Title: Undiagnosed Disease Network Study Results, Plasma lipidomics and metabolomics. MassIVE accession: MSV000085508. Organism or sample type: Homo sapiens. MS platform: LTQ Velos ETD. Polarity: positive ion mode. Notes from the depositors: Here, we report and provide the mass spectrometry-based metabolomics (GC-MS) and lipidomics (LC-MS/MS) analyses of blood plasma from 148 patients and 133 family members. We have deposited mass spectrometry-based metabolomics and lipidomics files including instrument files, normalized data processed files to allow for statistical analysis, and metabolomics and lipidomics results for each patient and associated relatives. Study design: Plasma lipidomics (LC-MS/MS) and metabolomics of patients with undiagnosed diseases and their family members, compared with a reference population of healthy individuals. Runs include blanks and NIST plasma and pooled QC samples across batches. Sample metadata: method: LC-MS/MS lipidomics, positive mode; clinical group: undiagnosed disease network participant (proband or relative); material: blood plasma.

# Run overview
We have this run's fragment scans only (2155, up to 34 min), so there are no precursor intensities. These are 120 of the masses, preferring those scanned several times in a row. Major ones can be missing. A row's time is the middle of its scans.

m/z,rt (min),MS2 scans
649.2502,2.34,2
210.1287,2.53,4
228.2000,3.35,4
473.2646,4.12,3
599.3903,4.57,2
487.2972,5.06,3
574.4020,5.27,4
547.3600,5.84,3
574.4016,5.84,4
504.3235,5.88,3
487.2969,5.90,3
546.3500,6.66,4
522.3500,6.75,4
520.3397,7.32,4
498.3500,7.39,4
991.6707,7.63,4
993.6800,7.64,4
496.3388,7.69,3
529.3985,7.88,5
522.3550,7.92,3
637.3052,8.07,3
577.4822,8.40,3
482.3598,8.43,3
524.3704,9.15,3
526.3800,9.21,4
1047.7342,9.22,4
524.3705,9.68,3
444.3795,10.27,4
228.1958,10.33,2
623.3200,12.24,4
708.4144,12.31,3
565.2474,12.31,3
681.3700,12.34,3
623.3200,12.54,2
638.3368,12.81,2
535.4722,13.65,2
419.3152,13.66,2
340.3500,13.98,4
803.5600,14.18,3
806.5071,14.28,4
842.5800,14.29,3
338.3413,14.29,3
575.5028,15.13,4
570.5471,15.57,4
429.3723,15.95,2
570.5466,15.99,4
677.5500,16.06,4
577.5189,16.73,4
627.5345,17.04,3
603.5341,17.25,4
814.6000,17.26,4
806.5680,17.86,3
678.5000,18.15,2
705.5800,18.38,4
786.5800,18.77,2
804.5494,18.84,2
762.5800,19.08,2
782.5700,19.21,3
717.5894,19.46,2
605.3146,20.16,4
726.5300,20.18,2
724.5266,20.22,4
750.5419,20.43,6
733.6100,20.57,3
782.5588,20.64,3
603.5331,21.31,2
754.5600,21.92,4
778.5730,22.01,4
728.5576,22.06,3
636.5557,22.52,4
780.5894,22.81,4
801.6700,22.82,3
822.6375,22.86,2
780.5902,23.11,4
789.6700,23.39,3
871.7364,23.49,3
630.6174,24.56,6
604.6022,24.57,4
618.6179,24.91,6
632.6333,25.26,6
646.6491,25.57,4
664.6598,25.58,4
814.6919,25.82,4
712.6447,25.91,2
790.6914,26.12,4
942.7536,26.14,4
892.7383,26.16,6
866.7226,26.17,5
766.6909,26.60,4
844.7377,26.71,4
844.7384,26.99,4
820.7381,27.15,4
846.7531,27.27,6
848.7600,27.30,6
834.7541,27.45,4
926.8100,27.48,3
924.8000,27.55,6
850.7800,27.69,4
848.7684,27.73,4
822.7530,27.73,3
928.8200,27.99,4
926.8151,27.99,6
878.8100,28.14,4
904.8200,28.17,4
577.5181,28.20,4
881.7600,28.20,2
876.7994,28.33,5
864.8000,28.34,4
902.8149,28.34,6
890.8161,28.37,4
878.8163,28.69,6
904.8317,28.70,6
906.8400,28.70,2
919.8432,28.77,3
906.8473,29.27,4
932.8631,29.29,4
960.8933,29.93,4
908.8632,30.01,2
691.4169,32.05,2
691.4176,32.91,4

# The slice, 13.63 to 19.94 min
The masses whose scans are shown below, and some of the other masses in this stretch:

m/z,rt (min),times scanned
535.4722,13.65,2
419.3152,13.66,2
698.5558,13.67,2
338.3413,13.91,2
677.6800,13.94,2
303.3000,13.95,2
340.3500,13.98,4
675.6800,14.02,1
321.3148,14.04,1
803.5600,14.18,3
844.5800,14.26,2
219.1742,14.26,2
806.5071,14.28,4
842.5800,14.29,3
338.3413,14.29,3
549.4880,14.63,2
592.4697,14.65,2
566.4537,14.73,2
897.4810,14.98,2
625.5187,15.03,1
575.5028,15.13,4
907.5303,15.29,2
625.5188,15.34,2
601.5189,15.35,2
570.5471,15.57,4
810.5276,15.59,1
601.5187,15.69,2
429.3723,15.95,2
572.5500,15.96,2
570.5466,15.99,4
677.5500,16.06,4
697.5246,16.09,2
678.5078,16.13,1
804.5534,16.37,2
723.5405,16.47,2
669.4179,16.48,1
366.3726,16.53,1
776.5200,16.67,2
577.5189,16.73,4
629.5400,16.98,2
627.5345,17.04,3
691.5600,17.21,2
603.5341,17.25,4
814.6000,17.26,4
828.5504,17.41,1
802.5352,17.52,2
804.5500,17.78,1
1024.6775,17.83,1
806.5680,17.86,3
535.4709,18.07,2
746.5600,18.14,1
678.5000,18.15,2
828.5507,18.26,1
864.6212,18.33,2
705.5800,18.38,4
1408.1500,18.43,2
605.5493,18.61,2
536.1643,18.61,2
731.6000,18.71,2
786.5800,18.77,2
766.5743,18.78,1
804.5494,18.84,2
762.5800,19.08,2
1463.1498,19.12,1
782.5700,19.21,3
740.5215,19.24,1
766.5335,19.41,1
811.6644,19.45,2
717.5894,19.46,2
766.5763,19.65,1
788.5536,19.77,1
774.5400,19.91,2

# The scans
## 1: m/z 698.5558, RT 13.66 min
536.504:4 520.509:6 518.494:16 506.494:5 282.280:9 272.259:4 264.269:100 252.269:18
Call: hexosylceramide; HexCer 18:1;O2/16:1; C40H75NO8; [M+H]+.
Assigned peaks: 252.269 = C17H34N+ | 264.269 = C18H34N+ | 272.259 = C16H34NO2+ | 282.280 = C18H36NO+ | 506.494 = C33H64NO2+ loss of C7H12O6 | 518.494 = C34H64NO2+ loss of C6H12O6 | 520.509 = C34H66NO2+ loss of C6H10O6 | 536.504 = C34H66NO3+ loss of C6H10O5

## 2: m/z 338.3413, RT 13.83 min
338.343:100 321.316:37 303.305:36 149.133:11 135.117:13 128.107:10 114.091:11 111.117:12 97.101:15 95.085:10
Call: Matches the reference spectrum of FA 22:1 amide: C22H43NO, ion [M+H]+. The chain is known only by its carbons and double bonds. (fatty acid amide).
Assigned peaks: 97.101 = C7H13+ | 111.117 = C8H15+ | 114.091 = C6H12NO+ | 128.107 = C7H14NO+ | 135.117 = C10H15+ | 149.133 = C11H17+ | 303.305 = C22H39+ loss of H2O + NH3 | 321.316 = C22H41O+ loss of NH3 | 338.343 = precursor

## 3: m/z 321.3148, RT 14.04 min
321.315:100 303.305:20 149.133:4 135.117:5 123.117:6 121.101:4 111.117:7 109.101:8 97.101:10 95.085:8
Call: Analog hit: Lactobacillic acid | CCCCCCC1CC1CCCCCCCCCC(=O)O | [M+H-H2O]+ | delta +42.0470 | +C3H6. That gives C22H41O+.
Assigned peaks: 95.085 = C7H11+ | 97.101 = C7H13+ | 109.101 = C8H13+ | 111.117 = C8H15+ | 121.101 = C9H13+ | 123.117 = C9H15+ loss of C13H26O | 135.117 = C10H15+ loss of C12H26O | 149.133 = C11H17+ loss of C11H24O | 303.305 = C22H39+ loss of H2O | 321.315 = precursor

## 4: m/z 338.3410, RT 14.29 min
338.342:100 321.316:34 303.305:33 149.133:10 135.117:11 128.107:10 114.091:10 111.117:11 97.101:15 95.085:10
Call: C22H43NO, seen as [M+H]+: FA 22:1 amide. Class: fatty acid amide.
Assigned peaks: 97.101 = C7H13+ | 111.117 = C8H15+ | 114.091 = C6H12NO+ | 128.107 = C7H14NO+ | 135.117 = C10H15+ | 149.133 = C11H17+ | 303.305 = C22H39+ loss of H2O + NH3 | 321.316 = C22H41O+ loss of NH3 | 338.342 = precursor

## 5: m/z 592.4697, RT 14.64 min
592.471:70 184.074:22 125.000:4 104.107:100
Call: Lipid LPC O-24:1 (C32H66NO6P, [M+H]+); chains and positions are not fixed.
Assigned peaks: 104.107 = C5H14NO+ | 184.074 = C5H15NO4P+ | 592.471 = precursor

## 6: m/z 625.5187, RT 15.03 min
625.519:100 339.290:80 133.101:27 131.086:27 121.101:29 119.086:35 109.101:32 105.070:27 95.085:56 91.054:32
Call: C41H69O4+; most likely C41H70O5 as [M+H-H2O]+. No structure assigned. Class: Glycerolipids.
Assigned peaks: 91.054 = C7H7+ | 95.085 = C7H11+ | 105.070 = C8H9+ | 109.101 = C8H13+ | 119.086 = C9H11+ | 121.101 = C9H13+ | 131.086 = C10H11+ | 133.101 = C10H13+ | 339.290 = C21H39O3+ | 625.519 = precursor

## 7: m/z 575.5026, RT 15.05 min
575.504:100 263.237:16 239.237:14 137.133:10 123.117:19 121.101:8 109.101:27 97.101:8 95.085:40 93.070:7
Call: The ion is C37H67O4+. Class: Glycerolipids.
Assigned peaks: 93.070 = C7H9+ | 95.085 = C7H11+ | 97.101 = C7H13+ | 109.101 = C8H13+ | 121.101 = C9H13+ | 123.117 = C9H15+ | 137.133 = C10H17+ | 239.237 = C16H31O+ | 263.237 = C18H31O+ | 575.504 = precursor

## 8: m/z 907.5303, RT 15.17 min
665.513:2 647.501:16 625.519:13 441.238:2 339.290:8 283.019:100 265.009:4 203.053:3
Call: C47H81NaO13P+; most likely C47H81O13P as [M+Na]+. No structure assigned. Class: Glycerophospholipids.
Assigned peaks: 265.009 = C6H11NaO8P+ | 283.019 = C6H13NaO9P+ | 339.290 = C21H39O3+

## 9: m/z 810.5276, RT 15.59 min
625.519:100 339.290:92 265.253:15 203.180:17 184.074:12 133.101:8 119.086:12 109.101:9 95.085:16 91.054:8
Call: Level 3: PS 38:5 | C44H76NO10P | [M+H]+.
Assigned peaks: 91.054 = C7H7+ | 95.085 = C7H11+ | 109.101 = C8H13+ | 119.086 = C9H11+ | 133.101 = C10H13+ | 203.180 = C15H23+ | 265.253 = C18H33O+ | 339.290 = C21H39O3+

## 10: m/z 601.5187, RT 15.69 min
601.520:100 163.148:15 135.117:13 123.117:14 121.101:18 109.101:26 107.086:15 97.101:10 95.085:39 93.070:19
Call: C39H69O4+; most likely C39H70O5 as [M+H-H2O]+. No structure assigned. Class: Glycerolipids.
Assigned peaks: 93.070 = C7H9+ | 95.085 = C7H11+ | 97.101 = C7H13+ | 107.086 = C8H11+ | 109.101 = C8H13+ | 121.101 = C9H13+ | 123.117 = C9H15+ | 135.117 = C10H15+ | 163.148 = C12H19+ | 601.520 = precursor

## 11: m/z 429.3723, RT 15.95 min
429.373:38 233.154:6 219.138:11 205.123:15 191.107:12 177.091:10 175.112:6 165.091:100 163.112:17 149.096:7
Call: The ion is C29H49O2+. Class: Prenol lipids.
Assigned peaks: 149.096 = C10H13O+ | 163.112 = C11H15O+ | 165.091 = C10H13O2+ | 175.112 = C12H15O+ | 177.091 = C11H13O2+ | 191.107 = C12H15O2+ | 205.123 = C13H17O2+ | 219.138 = C14H19O2+ | 233.154 = C15H21O2+ loss of C14H28 | 429.373 = precursor

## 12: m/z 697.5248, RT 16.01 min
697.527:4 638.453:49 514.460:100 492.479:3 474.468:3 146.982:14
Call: Lipid SM 32:1;O2 (C37H75N2O6P, [M+Na]+); chains and positions are not fixed.
Assigned peaks: 146.982 = C2H5NaO4P+ | 514.460 = C32H61NNaO2+ loss of C5H14NO4P | 638.453 = C34H66NNaO6P+ loss of C3H9N | 697.527 = precursor

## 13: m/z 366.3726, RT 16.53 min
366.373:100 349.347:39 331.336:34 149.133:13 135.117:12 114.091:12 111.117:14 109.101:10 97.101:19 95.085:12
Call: C24H48NO+; most likely C24H47NO as [M+H]+. No structure assigned. Class: Fatty Acyls.
Assigned peaks: 95.085 = C7H11+ | 97.101 = C7H13+ | 109.101 = C8H13+ | 111.117 = C8H15+ | 114.091 = C6H12NO+ | 135.117 = C10H15+ | 149.133 = C11H17+ | 331.336 = C24H43+ loss of H2O + NH3 | 349.347 = C24H45O+ loss of NH3 | 366.373 = precursor

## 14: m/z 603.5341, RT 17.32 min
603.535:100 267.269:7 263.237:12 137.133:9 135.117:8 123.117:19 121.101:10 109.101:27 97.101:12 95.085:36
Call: C39H71O4+; most likely C39H72O5 as [M+H-H2O]+. No structure assigned. Class: Glycerolipids.
Assigned peaks: 95.085 = C7H11+ | 97.101 = C7H13+ | 109.101 = C8H13+ | 121.101 = C9H13+ | 123.117 = C9H15+ | 135.117 = C10H15+ | 137.133 = C10H17+ | 263.237 = C18H31O+ | 267.269 = C18H35O+ | 603.535 = precursor

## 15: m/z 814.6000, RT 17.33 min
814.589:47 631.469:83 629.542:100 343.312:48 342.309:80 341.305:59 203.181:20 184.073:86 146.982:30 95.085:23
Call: By mass alone: 95.085 C7H11+. No confident formula. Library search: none.

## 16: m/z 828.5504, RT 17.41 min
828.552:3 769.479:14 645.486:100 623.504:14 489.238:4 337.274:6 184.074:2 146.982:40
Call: C46H80NNaO8P+; most likely C46H80NO8P as [M+Na]+. No structure assigned. Class: Glycerophospholipids.
Assigned peaks: 146.982 = C2H5NaO4P+ | 337.274 = C21H37O3+ | 489.238 = C25H39NaO6P+ | 623.504 = C41H67O4+ | 769.479 = C43H71NaO8P+ loss of C3H9N | 828.552 = precursor

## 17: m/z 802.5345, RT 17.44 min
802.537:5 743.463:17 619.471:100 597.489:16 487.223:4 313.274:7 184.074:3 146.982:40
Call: C44H78NNaO8P+; most likely C44H78NO8P as [M+Na]+. No structure assigned. Class: Glycerophospholipids.
Assigned peaks: 146.982 = C2H5NaO4P+ | 313.274 = C19H37O3+ | 487.223 = C25H37NaO6P+ | 597.489 = C39H65O4+ | 743.463 = C41H69NaO8P+ loss of C3H9N | 802.537 = precursor

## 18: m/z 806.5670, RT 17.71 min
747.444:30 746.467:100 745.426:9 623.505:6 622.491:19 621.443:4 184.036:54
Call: Tentative composition C46H81NO8P+. A better scan would help confirm this. Some main peaks are unassigned, so the spectrum may be mixed.

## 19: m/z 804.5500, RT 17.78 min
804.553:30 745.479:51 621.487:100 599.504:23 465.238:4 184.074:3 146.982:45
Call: C44H80NNaO8P+; most likely C44H80NO8P as [M+Na]+. No structure assigned. Class: Glycerophospholipids.
Assigned peaks: 146.982 = C2H5NaO4P+ | 599.504 = C39H67O4+ | 745.479 = C41H71NaO8P+ loss of C3H9N | 804.553 = precursor

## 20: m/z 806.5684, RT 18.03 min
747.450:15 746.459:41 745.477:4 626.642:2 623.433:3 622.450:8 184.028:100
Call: Tentative composition C46H81NO8P+. Class: Glycerophospholipids.
Assigned peaks: 184.028 = C8H9O3P+•

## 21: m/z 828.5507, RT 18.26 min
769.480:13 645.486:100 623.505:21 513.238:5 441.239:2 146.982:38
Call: C46H80NNaO8P+; most likely C46H80NO8P as [M+Na]+. No structure assigned. Class: Glycerophospholipids.
Assigned peaks: 146.982 = C2H5NaO4P+ | 513.238 = C27H39NaO6P+ | 623.505 = C41H67O4+ | 769.480 = C43H71NaO8P+ loss of C3H9N

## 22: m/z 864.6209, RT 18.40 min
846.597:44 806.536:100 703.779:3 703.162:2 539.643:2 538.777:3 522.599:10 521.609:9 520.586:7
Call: Tentative composition C46H88NO13+. What was isolated is the M+2 isotope of that ion.

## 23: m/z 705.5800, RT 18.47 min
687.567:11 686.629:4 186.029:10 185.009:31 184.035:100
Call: Tentative composition C40H82O7P+. A better scan would help confirm this.

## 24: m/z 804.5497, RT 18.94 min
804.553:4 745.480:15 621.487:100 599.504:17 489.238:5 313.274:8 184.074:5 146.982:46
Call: C44H80NNaO8P+; most likely C44H80NO8P as [M+Na]+. No structure assigned. Class: Glycerophospholipids.
Assigned peaks: 146.982 = C2H5NaO4P+ | 313.274 = C19H37O3+ | 489.238 = C25H39NaO6P+ | 599.504 = C39H67O4+ | 745.480 = C41H71NaO8P+ loss of C3H9N | 804.553 = precursor

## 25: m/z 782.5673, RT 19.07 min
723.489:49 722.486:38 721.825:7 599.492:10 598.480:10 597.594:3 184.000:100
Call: Tentatively the lipid PC O-34:2;O (C42H82NO8P, [M+Na]+).

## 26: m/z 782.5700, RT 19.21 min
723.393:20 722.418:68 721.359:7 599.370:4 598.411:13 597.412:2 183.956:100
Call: Tentative composition C44H81NO8P+. A better scan would help confirm this. Some main peaks are unassigned, so the spectrum may be mixed.

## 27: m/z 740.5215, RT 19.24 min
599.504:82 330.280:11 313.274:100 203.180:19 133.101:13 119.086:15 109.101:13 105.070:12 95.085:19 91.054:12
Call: The ion is C41H75NO8P+. Class: Glycerophospholipids.
Assigned peaks: 91.054 = C7H7+ | 95.085 = C7H11+ | 105.070 = C8H9+ | 109.101 = C8H13+ | 119.086 = C9H11+ | 133.101 = C10H13+ | 203.180 = C15H23+ | 313.274 = C19H37O3+ | 330.280 = C22H36NO+ | 599.504 = C39H67O4+ loss of C2H8NO4P

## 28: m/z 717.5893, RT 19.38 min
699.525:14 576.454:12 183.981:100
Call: Tentative composition C40H82N2O6P+. A better scan would help confirm this.

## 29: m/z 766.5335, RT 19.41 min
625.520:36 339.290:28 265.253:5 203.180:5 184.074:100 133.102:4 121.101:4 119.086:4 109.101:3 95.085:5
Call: The ion is C43H77NO8P+. Class: Glycerophospholipids.
Assigned peaks: 95.085 = C7H11+ | 119.086 = C9H11+ | 121.101 = C9H13+ | 184.074 = C5H15NO4P+ | 203.180 = C15H23+ | 265.253 = C18H33O+ | 339.290 = C21H39O3+ | 625.520 = C41H69O4+ loss of C2H8NO4P

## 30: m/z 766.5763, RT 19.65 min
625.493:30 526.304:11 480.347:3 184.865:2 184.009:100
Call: Tentative composition C44H81NO7P+. A better scan would help confirm this. Some main peaks are unassigned, so the spectrum may be mixed.

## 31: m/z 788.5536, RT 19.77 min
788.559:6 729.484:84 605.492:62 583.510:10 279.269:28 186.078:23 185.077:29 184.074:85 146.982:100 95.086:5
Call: Lipid PC O-36:5 (C44H80NO7P, [M+Na]+); chains and positions are not fixed.
Assigned peaks: 95.086 = C7H11+ | 146.982 = C2H5NaO4P+ | 279.269 = C19H35O+ | 583.510 = C39H67O3+ | 729.484 = C41H71NaO7P+ loss of C3H9N | 788.559 = precursor

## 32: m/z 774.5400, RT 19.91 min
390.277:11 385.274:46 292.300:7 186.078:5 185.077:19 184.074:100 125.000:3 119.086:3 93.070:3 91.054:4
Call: The ion is C45H77NO7P+. Class: Glycerophospholipids.
Assigned peaks: 184.074 = C5H15NO4P+ | 292.300 = C20H38N+ | 385.274 = C25H37O3+ | 390.277 = C20H41NO4P+

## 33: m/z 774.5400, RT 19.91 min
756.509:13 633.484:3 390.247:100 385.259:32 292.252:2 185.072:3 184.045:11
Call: Tentative composition C45H77NO7P+. A better scan would help confirm this.
Assigned peaks: 756.509 = C45H73O7P+•

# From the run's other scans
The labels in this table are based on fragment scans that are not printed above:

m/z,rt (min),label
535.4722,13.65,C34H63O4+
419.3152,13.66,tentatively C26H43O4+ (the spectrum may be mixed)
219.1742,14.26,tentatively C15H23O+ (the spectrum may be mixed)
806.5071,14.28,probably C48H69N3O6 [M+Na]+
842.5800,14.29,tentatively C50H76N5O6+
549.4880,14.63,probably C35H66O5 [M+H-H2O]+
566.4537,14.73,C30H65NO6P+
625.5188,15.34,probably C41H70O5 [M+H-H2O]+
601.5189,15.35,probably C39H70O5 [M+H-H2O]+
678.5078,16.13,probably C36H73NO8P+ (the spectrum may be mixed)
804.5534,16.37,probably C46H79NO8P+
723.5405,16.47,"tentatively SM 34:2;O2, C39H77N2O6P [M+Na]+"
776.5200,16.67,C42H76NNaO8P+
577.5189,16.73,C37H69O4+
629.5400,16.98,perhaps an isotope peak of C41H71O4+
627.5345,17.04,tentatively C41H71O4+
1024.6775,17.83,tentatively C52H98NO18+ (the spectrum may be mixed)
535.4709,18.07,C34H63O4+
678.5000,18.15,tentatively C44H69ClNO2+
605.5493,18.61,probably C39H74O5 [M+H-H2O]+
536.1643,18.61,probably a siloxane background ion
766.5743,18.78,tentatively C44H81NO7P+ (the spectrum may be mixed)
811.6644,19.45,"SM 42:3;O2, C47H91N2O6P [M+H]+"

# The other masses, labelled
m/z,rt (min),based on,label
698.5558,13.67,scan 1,"HexCer 18:1;O2/16:1, C40H75NO8 [M+H]+"
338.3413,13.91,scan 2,"putatively FA 22:1 amide, C22H43NO [M+H]+, usually a lab contaminant"
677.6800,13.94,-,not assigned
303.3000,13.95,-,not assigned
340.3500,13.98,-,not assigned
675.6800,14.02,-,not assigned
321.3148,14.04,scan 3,C22H41O+
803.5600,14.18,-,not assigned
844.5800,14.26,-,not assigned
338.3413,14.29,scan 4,"putatively FA 22:1 amide, C22H43NO [M+H]+, usually a lab contaminant"
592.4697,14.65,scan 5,"LPC O-24:1, C32H66NO6P [M+H]+"
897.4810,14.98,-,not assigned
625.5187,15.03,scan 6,probably C41H70O5 [M+H-H2O]+
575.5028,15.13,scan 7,C37H67O4+
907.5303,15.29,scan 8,probably C47H81O13P [M+Na]+
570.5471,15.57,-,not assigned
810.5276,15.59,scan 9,"PS 38:5, C44H76NO10P [M+H]+"
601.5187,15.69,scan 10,probably C39H70O5 [M+H-H2O]+
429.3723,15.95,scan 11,C29H49O2+
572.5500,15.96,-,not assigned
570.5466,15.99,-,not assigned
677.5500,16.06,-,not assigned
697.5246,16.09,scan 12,"SM 32:1;O2, C37H75N2O6P [M+Na]+"
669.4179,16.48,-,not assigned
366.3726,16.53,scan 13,probably C24H47NO [M+H]+
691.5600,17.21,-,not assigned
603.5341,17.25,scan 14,probably C39H72O5 [M+H-H2O]+
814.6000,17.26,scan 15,not assigned
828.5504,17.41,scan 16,probably C46H80NO8P [M+Na]+
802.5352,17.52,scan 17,probably C44H78NO8P [M+Na]+
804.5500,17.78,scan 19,probably C44H80NO8P [M+Na]+
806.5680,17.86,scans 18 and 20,tentatively C46H81NO8P+ (the spectrum may be mixed)
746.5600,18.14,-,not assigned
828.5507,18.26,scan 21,probably C46H80NO8P [M+Na]+
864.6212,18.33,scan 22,perhaps an isotope peak of C46H88NO13+
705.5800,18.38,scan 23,tentatively C40H82O7P+
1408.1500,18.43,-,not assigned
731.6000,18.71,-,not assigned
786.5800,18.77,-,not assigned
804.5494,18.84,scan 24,probably C44H80NO8P [M+Na]+
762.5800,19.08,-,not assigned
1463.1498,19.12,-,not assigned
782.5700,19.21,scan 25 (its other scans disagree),"tentatively PC O-34:2;O, C42H82NO8P [M+Na]+"
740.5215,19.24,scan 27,C41H75NO8P+
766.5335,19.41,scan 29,C43H77NO8P+
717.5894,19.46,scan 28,tentatively C40H82N2O6P+
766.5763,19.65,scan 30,tentatively C44H81NO7P+ (the spectrum may be mixed)
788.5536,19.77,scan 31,"PC O-36:5, C44H80NO7P [M+Na]+"
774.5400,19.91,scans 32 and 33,C45H77NO7P+